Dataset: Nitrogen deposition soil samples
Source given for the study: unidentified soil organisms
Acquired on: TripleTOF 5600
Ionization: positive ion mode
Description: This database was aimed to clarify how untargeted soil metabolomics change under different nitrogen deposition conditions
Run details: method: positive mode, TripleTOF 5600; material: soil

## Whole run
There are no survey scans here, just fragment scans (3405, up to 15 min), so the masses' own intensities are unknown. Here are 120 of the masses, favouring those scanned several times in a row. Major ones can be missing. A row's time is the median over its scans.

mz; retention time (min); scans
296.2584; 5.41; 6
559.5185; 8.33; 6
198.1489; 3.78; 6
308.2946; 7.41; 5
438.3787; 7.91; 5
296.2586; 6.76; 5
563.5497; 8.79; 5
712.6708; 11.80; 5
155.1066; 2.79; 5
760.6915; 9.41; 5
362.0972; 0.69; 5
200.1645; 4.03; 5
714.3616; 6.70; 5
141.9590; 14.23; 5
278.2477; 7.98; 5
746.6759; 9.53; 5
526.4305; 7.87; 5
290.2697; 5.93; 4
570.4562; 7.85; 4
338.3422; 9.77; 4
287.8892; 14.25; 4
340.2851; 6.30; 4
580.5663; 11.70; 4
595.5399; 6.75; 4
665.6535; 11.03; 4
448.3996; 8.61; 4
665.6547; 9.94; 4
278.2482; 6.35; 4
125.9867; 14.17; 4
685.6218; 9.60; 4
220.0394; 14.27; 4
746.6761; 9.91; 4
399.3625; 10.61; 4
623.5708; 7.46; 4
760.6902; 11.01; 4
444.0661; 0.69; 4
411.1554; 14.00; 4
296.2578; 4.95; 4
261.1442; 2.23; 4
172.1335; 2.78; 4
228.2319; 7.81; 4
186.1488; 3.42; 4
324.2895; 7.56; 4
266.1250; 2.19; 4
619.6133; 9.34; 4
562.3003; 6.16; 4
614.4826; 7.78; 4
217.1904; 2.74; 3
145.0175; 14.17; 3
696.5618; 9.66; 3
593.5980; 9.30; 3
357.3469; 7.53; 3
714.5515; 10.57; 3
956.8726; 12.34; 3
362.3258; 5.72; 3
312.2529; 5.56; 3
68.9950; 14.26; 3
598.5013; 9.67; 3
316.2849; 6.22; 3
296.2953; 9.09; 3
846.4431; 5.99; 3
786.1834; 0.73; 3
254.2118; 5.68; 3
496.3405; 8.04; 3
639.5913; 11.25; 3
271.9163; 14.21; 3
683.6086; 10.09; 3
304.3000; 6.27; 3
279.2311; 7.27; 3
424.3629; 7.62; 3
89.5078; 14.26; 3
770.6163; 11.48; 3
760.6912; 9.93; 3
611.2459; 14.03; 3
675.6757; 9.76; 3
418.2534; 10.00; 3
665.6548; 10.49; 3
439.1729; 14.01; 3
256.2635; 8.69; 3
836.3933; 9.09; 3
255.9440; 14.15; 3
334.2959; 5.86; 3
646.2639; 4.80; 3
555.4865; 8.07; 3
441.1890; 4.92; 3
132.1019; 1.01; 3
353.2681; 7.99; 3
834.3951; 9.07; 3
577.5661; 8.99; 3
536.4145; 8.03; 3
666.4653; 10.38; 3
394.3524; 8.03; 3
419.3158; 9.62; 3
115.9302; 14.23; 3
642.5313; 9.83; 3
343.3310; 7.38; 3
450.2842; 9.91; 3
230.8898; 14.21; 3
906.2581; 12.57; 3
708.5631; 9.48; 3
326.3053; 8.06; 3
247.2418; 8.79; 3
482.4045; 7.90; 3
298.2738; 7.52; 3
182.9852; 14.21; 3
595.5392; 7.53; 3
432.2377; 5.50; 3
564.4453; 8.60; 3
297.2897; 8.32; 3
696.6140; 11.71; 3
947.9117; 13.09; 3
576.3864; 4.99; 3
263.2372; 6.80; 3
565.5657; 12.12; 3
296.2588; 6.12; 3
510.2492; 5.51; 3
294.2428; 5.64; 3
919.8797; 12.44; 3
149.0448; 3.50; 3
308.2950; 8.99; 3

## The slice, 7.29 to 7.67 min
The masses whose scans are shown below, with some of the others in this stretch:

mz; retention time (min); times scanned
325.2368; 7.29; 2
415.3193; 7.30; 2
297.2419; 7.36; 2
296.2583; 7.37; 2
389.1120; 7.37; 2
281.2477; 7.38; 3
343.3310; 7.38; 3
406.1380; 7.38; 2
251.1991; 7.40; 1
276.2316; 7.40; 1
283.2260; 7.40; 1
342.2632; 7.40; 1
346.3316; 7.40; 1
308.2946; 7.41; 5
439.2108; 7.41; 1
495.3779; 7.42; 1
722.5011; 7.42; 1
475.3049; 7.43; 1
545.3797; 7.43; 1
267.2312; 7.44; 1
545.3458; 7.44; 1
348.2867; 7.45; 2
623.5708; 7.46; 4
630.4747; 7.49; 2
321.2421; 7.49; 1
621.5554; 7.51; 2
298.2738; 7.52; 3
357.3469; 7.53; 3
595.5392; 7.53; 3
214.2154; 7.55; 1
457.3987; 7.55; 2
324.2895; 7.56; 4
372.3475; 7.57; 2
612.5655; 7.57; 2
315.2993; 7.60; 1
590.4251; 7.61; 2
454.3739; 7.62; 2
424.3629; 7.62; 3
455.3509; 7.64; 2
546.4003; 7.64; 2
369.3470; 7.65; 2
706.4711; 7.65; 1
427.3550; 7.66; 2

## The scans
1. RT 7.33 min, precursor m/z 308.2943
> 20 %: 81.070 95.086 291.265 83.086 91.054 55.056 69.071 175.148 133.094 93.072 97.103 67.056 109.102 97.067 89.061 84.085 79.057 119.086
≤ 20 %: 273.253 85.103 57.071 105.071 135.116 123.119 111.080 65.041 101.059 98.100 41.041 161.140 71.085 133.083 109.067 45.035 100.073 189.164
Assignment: Composition C20H38NO+; not identified further. This scan alone may not settle the call.

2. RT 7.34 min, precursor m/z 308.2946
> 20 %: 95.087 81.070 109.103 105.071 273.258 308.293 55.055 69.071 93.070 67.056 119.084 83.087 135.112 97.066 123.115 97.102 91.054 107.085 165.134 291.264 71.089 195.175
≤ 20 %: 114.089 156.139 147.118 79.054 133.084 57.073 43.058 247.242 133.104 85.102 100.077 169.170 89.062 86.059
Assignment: Ion C20H38NO+, likely [M+H]+ of C20H37NO; structure open.
Peak assignments:
- 308.293 precursor
- 273.258 C20H33+ (H2O + NH3 lost)
- 247.242 C18H31+ (C2H7NO lost)
- 195.175 C13H23O+
- 156.139 C9H18NO+
- 147.118 C11H15+
- 119.084 C9H11+
- 109.103 C8H13+
- 107.085 C8H11+
- 105.071 C8H9+
- 100.077 C5H10NO+
- 97.102 C7H13+
- 97.066 C6H9O+
- 95.087 C7H11+
- 93.070 C7H9+
- 91.054 C7H7+
- 86.059 C4H8NO+
- 85.102 C6H13+
- 83.087 C6H11+
- 81.070 C6H9+
- 79.054 C6H7+
- 69.071 C5H9+
- 67.056 C5H7+
- 55.055 C4H7+

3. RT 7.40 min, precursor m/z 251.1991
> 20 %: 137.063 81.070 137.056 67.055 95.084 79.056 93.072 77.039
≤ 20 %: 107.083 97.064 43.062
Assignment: By mass alone: 77.039 C6H5+, 67.055 C5H7+.

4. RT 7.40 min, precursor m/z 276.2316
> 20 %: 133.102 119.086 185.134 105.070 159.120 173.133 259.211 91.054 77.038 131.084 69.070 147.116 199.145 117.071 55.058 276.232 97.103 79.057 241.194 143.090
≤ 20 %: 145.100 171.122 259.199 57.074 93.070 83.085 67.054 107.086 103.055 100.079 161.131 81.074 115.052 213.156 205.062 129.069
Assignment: Composition C18H30NO+; not identified further.
Peak assignments:
- 276.232 precursor
- 241.194 C18H25+ (H2O + NH3 lost)
- 173.133 C13H17+
- 161.131 C12H17+
- 147.116 C11H15+
- 145.100 C11H13+
- 133.102 C10H13+
- 131.084 C10H11+
- 129.069 C10H9+
- 119.086 C9H11+
- 117.071 C9H9+
- 107.086 C8H11+
- 105.070 C8H9+
- 103.055 C8H7+
- 93.070 C7H9+
- 91.054 C7H7+
- 83.085 C6H11+
- 77.038 C6H5+
- 69.070 C5H9+
- 67.054 C5H7+

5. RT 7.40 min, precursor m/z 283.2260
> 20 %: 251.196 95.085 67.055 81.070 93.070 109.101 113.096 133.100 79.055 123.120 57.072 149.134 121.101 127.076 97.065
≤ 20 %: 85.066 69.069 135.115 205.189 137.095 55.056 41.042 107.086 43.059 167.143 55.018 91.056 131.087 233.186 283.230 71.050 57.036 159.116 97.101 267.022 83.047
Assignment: Ion C17H31O3+, likely [M+H]+ of C17H30O3; structure open.
Peak assignments:
- 167.143 C11H19O+
- 149.134 C11H17+
- 137.095 C9H13O+
- 127.076 C7H11O2+
- 121.101 C9H13+
- 113.096 C7H13O+
- 109.101 C8H13+
- 107.086 C8H11+
- 97.101 C7H13+
- 97.065 C6H9O+
- 95.085 C7H11+
- 93.070 C7H9+
- 91.056 C7H7+
- 85.066 C5H9O+
- 81.070 C6H9+
- 79.055 C6H7+
- 71.050 C4H7O+
- 69.069 C5H9+
- 67.055 C5H7+
- 55.056 C4H7+
- 55.018 C3H3O+

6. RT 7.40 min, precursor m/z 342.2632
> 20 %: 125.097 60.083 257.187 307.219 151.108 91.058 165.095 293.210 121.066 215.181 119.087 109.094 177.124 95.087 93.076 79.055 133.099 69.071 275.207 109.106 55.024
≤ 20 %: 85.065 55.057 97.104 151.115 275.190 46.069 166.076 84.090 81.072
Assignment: Best ion formula, uncertain: C19H36NO4+.

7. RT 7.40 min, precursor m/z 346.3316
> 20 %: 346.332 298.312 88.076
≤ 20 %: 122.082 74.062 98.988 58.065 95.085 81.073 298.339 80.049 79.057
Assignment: Composition C20H44NO3+; not identified further. Class: Organonitrogen compounds.
Peak assignments:
- 346.332 precursor
- 298.312 C19H40NO+ (CH4O2 lost)
- 122.082 C4H12NO3+
- 95.085 C7H11+
- 88.076 C4H10NO+
- 58.065 C3H8N+
Candidates for C20H44NO3 [M]+, with the chance of each:
- 0.18 CCCCCCCCCCCCCCCC[N+](O)(CCO)CCO (in silico)
- 0.82 something else

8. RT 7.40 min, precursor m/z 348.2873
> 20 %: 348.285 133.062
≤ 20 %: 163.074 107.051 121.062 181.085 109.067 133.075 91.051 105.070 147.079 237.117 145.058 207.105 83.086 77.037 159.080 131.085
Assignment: Best ion formula, uncertain: C20H39NNaO2+. Another ion of the same compound would help confirm this.

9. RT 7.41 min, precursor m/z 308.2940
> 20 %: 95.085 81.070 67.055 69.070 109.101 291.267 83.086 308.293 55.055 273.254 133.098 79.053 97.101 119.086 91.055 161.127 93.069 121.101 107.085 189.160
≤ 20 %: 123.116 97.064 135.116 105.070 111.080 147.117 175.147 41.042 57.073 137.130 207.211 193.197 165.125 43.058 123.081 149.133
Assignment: Composition C20H38NO+; not identified further.
Peak assignments:
- 308.293 precursor
- 291.267 C20H35O+ (NH3 lost)
- 207.211 C15H27+
- 149.133 C11H17+
- 147.117 C11H15+
- 135.116 C10H15+
- 123.116 C9H15+
- 123.081 C8H11O+
- 121.101 C9H13+
- 119.086 C9H11+
- 111.080 C7H11O+
- 109.101 C8H13+
- 107.085 C8H11+
- 105.070 C8H9+
- 97.101 C7H13+
- 97.064 C6H9O+
- 95.085 C7H11+
- 93.069 C7H9+
- 91.055 C7H7+
- 83.086 C6H11+
- 81.070 C6H9+
- 79.053 C6H7+
- 69.070 C5H9+
- 67.055 C5H7+
- 55.055 C4H7+

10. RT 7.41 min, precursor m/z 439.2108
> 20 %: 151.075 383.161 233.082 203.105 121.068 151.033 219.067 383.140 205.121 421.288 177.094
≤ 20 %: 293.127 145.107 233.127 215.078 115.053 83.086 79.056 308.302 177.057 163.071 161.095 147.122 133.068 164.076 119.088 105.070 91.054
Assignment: Best ion formula, uncertain: C26H31O6+.

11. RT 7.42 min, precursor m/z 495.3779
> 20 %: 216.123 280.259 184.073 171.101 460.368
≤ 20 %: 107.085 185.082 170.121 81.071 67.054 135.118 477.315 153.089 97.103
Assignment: By mass alone: 135.118 C10H15+, 81.071 C6H9+.

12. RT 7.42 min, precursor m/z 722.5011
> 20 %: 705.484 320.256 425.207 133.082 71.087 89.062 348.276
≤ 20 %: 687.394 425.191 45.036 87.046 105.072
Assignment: Best ion formula, uncertain: C37H72NO12+. This scan alone may not settle the call.
Peak assignments:
- 705.484 C37H69O12+ (NH3 lost)
- 348.276 C18H38NO5+

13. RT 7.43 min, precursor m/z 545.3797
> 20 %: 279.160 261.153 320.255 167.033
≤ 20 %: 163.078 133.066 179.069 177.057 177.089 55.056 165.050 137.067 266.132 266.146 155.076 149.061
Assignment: Best ion formula, uncertain: C33H53O6+. This scan alone may not settle the call.
Peak assignments:
- 279.160 C16H23O4+
- 179.069 C10H11O3+
- 177.089 C11H13O2+
- 167.033 C8H7O4+

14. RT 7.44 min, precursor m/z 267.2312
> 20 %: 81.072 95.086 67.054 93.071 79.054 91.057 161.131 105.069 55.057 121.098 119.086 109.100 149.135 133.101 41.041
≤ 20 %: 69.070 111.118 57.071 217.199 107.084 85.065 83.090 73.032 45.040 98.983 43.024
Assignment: Composition C17H31O2+; not identified further.
Peak assignments:
- 133.101 C10H13+
- 119.086 C9H11+
- 111.118 C8H15+
- 109.100 C8H13+
- 107.084 C8H11+
- 105.069 C8H9+
- 95.086 C7H11+
- 93.071 C7H9+
- 85.065 C5H9O+
- 79.054 C6H7+
- 69.070 C5H9+
- 67.054 C5H7+
- 57.071 C4H9+

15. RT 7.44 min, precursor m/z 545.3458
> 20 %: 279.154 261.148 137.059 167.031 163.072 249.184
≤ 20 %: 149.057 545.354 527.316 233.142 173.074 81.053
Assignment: Composition C32H49O7+; not identified further. Another ion of the same compound would help confirm this.

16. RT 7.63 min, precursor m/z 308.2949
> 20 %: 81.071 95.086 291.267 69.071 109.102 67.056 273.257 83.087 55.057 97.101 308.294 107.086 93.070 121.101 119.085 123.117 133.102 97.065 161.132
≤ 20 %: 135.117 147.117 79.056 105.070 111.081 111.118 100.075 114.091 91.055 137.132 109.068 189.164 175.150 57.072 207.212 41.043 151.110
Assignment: Ion C20H38NO+, likely [M+H]+ of C20H37NO; structure open.
Peak assignments:
- 308.294 precursor
- 291.267 C20H35O+ (NH3 lost)
- 273.257 C20H33+ (H2O + NH3 lost)
- 207.212 C15H27+
- 161.132 C12H17+
- 151.110 C10H15O+
- 147.117 C11H15+
- 137.132 C10H17+
- 135.117 C10H15+
- 133.102 C10H13+
- 123.117 C9H15+
- 121.101 C9H13+
- 119.085 C9H11+
- 114.091 C6H12NO+
- 111.118 C8H15+
- 111.081 C7H11O+
- 109.102 C8H13+
- 107.086 C8H11+
- 105.070 C8H9+
- 100.075 C5H10NO+
- 97.101 C7H13+
- 97.065 C6H9O+
- 95.086 C7H11+
- 93.070 C7H9+
- 91.055 C7H7+
- 83.087 C6H11+
- 81.071 C6H9+

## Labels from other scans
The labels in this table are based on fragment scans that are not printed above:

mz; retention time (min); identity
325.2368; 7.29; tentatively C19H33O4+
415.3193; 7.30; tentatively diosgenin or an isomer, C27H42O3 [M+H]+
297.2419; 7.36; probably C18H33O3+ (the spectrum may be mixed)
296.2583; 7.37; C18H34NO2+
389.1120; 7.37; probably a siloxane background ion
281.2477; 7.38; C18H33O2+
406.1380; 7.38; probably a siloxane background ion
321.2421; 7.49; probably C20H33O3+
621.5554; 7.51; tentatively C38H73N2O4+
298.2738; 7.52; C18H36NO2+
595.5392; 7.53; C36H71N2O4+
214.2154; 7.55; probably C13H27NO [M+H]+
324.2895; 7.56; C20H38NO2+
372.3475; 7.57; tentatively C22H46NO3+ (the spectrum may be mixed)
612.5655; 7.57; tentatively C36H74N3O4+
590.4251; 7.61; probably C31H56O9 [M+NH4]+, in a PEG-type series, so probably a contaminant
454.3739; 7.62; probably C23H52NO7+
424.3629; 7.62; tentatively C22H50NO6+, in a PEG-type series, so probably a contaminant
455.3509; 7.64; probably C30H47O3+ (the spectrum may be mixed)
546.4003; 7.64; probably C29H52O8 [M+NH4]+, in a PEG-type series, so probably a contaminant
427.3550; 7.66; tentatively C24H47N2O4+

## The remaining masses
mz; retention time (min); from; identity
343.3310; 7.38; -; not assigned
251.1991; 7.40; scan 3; not assigned
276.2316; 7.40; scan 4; C18H30NO+
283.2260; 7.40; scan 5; probably C17H30O3 [M+H]+
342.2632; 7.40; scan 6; tentatively C19H36NO4+
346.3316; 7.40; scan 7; C20H44NO3+
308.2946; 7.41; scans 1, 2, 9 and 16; probably C20H37NO [M+H]+
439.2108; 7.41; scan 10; tentatively C26H31O6+
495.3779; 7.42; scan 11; not assigned
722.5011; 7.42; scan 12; tentatively C37H72NO12+, in a PEG-type series, so probably a contaminant
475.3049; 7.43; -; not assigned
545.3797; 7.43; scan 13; tentatively C33H53O6+
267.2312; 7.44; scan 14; C17H31O2+
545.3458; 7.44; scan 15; probably C32H49O7+
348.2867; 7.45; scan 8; tentatively C20H39NNaO2+
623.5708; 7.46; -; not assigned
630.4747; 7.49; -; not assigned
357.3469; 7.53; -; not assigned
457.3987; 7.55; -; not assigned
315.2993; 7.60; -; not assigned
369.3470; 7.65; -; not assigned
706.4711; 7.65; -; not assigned